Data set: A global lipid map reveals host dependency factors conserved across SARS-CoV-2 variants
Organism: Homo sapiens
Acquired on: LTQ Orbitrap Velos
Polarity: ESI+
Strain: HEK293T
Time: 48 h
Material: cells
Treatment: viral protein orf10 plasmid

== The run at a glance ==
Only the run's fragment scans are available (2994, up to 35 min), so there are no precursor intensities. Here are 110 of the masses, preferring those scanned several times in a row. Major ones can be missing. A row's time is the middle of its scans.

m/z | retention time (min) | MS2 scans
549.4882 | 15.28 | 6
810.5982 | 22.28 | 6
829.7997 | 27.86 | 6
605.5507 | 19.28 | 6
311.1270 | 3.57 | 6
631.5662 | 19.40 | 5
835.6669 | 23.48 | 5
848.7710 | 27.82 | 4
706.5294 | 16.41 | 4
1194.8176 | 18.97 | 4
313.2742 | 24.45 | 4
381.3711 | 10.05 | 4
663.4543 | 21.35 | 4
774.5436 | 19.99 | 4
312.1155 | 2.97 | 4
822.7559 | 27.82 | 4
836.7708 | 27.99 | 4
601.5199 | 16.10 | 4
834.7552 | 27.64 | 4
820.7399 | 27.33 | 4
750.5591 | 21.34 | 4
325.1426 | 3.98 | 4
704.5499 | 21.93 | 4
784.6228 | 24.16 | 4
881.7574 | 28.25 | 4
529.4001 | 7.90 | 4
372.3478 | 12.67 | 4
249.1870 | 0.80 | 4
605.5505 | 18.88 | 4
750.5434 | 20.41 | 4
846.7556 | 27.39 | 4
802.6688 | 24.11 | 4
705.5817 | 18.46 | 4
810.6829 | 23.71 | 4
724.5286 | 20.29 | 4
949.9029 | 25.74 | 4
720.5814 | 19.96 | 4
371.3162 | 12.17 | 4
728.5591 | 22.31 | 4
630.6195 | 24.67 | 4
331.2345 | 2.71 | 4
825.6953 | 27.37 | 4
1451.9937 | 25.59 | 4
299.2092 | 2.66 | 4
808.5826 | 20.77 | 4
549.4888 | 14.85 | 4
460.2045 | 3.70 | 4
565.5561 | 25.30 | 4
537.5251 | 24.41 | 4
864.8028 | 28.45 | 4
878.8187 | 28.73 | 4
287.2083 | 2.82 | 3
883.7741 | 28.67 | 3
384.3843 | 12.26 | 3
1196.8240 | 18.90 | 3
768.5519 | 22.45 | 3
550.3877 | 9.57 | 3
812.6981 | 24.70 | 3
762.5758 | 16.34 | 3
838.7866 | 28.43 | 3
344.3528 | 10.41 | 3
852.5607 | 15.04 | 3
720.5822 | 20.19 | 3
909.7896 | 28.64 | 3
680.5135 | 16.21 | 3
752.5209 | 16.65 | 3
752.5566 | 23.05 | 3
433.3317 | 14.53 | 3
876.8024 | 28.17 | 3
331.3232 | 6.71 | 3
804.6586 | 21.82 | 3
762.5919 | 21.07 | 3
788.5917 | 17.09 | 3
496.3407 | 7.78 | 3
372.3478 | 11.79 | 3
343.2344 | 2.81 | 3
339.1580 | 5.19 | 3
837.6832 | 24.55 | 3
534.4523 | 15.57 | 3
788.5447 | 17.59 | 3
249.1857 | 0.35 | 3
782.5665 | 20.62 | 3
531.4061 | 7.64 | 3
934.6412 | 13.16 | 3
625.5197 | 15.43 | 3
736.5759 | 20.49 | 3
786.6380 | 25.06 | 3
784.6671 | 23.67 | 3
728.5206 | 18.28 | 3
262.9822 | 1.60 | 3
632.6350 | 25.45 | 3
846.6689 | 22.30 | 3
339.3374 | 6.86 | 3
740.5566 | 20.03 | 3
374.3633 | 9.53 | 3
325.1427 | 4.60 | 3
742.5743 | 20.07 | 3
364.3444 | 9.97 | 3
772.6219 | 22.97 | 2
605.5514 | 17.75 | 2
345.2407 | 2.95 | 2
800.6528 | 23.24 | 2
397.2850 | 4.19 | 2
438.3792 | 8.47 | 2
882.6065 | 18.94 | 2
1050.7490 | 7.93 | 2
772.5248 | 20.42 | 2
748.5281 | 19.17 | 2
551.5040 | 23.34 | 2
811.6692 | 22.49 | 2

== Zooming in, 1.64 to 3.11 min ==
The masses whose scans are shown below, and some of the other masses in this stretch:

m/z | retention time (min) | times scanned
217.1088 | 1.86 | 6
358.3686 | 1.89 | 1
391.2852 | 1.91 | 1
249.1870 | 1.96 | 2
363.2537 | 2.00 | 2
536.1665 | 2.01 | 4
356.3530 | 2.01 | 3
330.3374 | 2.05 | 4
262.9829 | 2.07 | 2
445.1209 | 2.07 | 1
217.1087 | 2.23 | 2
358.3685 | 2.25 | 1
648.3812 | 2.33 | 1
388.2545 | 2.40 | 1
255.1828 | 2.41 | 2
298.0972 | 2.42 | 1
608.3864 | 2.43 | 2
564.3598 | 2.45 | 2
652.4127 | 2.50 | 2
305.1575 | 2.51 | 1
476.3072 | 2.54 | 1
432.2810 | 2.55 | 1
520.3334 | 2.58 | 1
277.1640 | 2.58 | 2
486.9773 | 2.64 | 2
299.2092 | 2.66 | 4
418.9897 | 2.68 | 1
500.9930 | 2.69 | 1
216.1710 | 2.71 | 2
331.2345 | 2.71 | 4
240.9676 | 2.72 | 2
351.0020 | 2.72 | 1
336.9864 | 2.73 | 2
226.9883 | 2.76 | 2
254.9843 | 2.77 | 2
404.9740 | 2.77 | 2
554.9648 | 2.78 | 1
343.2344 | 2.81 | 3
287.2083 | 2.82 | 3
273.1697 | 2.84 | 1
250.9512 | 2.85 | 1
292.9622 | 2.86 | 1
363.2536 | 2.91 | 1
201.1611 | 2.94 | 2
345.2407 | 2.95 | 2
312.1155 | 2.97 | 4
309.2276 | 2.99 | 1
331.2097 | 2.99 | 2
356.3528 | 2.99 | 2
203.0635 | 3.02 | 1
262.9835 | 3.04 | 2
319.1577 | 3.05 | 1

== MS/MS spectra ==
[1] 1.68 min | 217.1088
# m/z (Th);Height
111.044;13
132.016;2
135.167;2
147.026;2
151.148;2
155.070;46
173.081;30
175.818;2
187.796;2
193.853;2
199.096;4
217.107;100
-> By mass alone: 173.081 C8H13O4+, 155.070 C8H11O3+, 111.044 C6H7O2+. No confident formula. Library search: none.

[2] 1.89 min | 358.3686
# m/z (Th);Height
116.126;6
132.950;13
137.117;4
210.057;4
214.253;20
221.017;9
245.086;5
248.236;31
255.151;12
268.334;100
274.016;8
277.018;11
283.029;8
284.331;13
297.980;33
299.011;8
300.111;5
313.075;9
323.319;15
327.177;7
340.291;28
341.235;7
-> Fragments: 284.331 C19H42N+, 214.253 C14H32N+. Best ion formula, uncertain: C22H48NO2+.

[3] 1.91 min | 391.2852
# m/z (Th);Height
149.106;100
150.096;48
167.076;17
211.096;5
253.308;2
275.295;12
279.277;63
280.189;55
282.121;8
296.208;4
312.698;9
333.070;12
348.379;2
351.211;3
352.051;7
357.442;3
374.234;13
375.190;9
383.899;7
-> Best ion formula, uncertain: C24H39O4+. This scan alone may not settle the call. Some main peaks are unassigned, so the spectrum may be mixed.

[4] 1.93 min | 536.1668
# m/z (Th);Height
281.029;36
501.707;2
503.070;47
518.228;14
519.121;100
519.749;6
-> Reads as siloxane background ion. This scan alone may not settle the call. (p = 0.93)

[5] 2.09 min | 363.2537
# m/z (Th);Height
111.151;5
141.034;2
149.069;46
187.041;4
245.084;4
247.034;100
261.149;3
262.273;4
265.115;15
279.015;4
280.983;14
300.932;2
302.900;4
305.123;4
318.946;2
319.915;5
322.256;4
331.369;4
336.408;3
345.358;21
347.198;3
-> Best ion formula, uncertain: C22H35O4+. This scan alone may not settle the call. Some main peaks are unassigned, so the spectrum may be mixed.

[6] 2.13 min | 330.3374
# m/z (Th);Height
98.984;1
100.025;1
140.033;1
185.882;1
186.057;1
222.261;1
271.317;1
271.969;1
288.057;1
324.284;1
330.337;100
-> Best ion formula, uncertain: C20H44NO2+.

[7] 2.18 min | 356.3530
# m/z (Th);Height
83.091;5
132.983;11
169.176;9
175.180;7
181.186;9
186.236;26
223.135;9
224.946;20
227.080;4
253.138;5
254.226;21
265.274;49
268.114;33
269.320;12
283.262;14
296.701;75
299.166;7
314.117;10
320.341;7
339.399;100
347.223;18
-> Ion formula C22H46NO2+; adduct and structure open. This scan alone may not settle the call. Some main peaks are unassigned, so the spectrum may be mixed.

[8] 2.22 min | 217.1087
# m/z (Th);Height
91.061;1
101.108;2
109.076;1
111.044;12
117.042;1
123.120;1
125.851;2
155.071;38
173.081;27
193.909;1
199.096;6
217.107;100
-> By mass alone: 173.081 C8H13O4+, 155.071 C8H11O3+, 111.044 C6H7O2+. No confident formula. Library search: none.

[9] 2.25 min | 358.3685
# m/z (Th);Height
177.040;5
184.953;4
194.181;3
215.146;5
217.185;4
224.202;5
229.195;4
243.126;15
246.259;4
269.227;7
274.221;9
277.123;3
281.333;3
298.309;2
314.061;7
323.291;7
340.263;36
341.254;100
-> Best ion formula, uncertain: C22H48NO2+. Some main peaks are unassigned, so the spectrum may be mixed.

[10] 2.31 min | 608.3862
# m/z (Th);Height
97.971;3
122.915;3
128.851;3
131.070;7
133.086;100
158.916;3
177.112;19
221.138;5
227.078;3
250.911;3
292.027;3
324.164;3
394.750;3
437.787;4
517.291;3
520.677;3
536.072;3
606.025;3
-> Assigned ions: 177.112 C8H17O4+, 133.086 C6H13O3+. [M+NH4]+ of C26H54O14, probably HO-PEG13-OH, OCCOCCOCCOCCOCCOCCOCCOCCOCCOCCOCCOCCOCCO. (p = 0.90). Likely class: Organooxygen compounds.
Chance of each structure for C26H54O14 [M+NH4]+:
- HO-PEG13-OH, OCCOCCOCCOCCOCCOCCOCCOCCOCCOCCOCCOCCOCCO, p=0.90
- something else, p=0.10

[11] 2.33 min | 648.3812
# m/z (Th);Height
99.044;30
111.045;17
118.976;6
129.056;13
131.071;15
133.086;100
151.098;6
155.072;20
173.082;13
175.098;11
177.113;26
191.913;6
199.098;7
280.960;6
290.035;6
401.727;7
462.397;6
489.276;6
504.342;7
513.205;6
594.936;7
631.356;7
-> Best ion formula, uncertain: C28H58NO15+. This spectrum alone may not be enough to confirm it. (p = 0.73)

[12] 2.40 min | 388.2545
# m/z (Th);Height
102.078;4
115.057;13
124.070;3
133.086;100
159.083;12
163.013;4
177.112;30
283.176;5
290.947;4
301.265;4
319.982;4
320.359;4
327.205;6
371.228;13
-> Neutral losses: NH3 to 371.228. [M+NH4]+ of C16H34O9, probably Octaethylene glycol, OCCOCCOCCOCCOCCOCCOCCOCCO. This scan alone may not settle the call. (p = 0.73).
Chance of each structure for C16H34O9 [M+NH4]+:
- Octaethylene glycol, OCCOCCOCCOCCOCCOCCOCCOCCO, p=0.73
- something else, p=0.27

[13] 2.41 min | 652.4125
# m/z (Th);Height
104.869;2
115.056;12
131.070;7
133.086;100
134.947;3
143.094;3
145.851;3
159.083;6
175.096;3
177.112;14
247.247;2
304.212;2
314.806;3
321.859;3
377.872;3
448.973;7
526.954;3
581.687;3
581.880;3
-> [M+NH4]+ of C28H58O15, probably HO-PEG14-OH, OCCOCCOCCOCCOCCOCCOCCOCCOCCOCCOCCOCCOCCOCCO. This scan alone may not settle the call. (p = 0.72).
Chance of each structure for C28H58O15 [M+NH4]+:
- HO-PEG14-OH, OCCOCCOCCOCCOCCOCCOCCOCCOCCOCCOCCOCCOCCOCCO, p=0.72
- something else, p=0.28

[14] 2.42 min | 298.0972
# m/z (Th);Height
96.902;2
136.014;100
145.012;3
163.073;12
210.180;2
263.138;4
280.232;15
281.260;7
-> Best ion formula, uncertain: C11H16N5O3S+. (p = 0.61)

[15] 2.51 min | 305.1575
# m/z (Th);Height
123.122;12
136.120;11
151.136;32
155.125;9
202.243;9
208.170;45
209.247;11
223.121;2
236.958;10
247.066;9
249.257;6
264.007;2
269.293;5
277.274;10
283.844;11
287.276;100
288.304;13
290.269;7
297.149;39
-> Best ion formula, uncertain: C12H26NaO7+. Another ion of the same compound would help confirm this. Some main peaks are unassigned, so the spectrum may be mixed.

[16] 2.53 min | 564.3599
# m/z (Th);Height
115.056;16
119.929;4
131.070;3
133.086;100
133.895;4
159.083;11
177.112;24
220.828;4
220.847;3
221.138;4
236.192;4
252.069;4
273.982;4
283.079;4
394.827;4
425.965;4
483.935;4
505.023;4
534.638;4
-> [M+NH4]+ of C24H50O13, probably dodecaethylene glycol, OCCOCCOCCOCCOCCOCCOCCOCCOCCOCCOCCOCCO. (p = 0.72).
Chance of each structure for C24H50O13 [M+NH4]+:
- dodecaethylene glycol, OCCOCCOCCOCCOCCOCCOCCOCCOCCOCCOCCOCCO, p=0.72
- something else, p=0.28

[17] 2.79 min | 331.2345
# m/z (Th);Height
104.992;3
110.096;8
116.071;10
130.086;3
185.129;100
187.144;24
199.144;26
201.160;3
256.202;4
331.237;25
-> Candidate ion formulas, none certain: C15H31N4O4+, score 0.89. Top candidate: [M+H]+ of C15H30N4O4. Under C15H31N4O4+: peaks explained: 199.144 C10H19N2O2+, 187.144 C9H19N2O2+, 185.129 C9H17N2O2+, 116.071 C5H10NO2+. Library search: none.

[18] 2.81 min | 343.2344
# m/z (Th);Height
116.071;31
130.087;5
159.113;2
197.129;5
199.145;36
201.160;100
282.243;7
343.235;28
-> Candidate ion formulas, none certain: C16H31N4O4+, score 0.76. Top candidate: [M+H]+ of C16H30N4O4. Under C16H31N4O4+: fragments: 201.160 C10H21N2O2+, 199.145 C10H19N2O2+. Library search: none.

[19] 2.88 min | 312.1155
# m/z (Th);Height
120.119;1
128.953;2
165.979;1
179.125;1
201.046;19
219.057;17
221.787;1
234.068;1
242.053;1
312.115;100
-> Candidate ion formulas, none certain: C18H19NO2P+, score 0.52; C19H19ClNO+, score 0.20. Top candidate: [M+H]+ of C18H18NO2P. Under C18H19NO2P+: peaks explained: 234.068 C12H13NO2P+, 219.057 C12H12O2P+. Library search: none.

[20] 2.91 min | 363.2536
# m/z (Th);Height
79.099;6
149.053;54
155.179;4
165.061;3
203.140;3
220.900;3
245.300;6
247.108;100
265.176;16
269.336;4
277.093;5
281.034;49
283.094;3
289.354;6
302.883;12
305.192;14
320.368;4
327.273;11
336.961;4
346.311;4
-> Best ion formula, uncertain: C22H35O4+. This scan alone may not settle the call. Some main peaks are unassigned, so the spectrum may be mixed.

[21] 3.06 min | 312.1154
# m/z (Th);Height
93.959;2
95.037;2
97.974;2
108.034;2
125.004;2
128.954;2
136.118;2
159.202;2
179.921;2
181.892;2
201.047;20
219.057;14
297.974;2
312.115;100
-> Candidate ion formulas, none certain: C18H19NO2P+, score 0.61; C19H19ClNO+, score 0.29. Top candidate: [M+H]+ of C18H18NO2P. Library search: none.

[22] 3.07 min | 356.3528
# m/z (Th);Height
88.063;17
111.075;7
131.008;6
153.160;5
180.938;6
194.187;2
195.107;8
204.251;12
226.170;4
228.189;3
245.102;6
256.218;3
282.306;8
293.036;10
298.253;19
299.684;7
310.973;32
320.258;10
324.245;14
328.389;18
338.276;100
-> Best ion formula, uncertain: C22H46NO2+. Some main peaks are unassigned, so the spectrum may be mixed.

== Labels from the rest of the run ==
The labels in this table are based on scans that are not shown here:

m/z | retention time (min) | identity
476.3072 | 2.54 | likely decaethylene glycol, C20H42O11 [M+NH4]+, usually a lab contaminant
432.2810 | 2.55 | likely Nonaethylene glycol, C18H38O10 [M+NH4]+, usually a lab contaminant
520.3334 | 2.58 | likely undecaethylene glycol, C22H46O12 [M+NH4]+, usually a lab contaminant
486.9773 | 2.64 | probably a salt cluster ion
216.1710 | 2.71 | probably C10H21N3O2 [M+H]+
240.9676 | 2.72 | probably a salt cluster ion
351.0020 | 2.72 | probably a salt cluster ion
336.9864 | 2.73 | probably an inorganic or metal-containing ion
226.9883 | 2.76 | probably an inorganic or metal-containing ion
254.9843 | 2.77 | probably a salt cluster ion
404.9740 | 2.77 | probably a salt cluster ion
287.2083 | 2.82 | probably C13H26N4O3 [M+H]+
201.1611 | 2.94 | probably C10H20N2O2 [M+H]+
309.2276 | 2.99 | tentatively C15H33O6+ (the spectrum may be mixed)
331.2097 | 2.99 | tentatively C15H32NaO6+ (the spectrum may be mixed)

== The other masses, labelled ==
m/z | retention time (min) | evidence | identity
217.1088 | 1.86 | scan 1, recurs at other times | no label (perhaps background, or a peak's tail)
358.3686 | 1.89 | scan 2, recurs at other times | tentatively C22H48NO2+ (perhaps background, or a peak's tail)
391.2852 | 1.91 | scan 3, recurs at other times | tentatively C24H39O4+ (the spectrum may be mixed) (perhaps background, or a peak's tail)
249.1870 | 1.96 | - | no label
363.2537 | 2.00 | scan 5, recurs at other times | tentatively C22H35O4+ (the spectrum may be mixed) (perhaps background, or a peak's tail)
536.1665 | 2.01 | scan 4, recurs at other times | probably a siloxane background ion (perhaps background, or a peak's tail)
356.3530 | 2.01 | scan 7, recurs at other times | probably C22H46NO2+ (the spectrum may be mixed) (perhaps background, or a peak's tail)
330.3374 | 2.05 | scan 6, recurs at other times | tentatively C20H44NO2+ (perhaps background, or a peak's tail)
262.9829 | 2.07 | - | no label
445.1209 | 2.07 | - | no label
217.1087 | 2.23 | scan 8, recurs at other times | no label (perhaps background, or a peak's tail)
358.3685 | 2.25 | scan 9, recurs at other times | tentatively C22H48NO2+ (the spectrum may be mixed) (perhaps background, or a peak's tail)
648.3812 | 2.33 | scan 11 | tentatively C28H58NO15+
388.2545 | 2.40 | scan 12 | likely Octaethylene glycol, C16H34O9 [M+NH4]+, usually a lab contaminant
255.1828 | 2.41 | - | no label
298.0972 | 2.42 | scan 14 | tentatively C11H16N5O3S+
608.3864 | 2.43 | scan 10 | likely HO-PEG13-OH, C26H54O14 [M+NH4]+, usually a lab contaminant
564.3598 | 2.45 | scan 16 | likely dodecaethylene glycol, C24H50O13 [M+NH4]+, usually a lab contaminant
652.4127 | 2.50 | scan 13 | likely HO-PEG14-OH, C28H58O15 [M+NH4]+, usually a lab contaminant
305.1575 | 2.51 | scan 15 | tentatively C12H26NaO7+ (the spectrum may be mixed)
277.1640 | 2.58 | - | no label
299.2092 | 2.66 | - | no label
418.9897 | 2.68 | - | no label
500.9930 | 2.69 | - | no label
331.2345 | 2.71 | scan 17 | no label
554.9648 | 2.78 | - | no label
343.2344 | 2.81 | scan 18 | no label
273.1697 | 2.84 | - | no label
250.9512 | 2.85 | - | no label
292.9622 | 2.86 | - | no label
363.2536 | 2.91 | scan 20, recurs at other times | tentatively C22H35O4+ (the spectrum may be mixed) (perhaps background, or a peak's tail)
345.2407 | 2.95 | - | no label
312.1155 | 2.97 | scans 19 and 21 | no label
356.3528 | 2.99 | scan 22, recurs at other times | tentatively C22H46NO2+ (the spectrum may be mixed) (perhaps background, or a peak's tail)
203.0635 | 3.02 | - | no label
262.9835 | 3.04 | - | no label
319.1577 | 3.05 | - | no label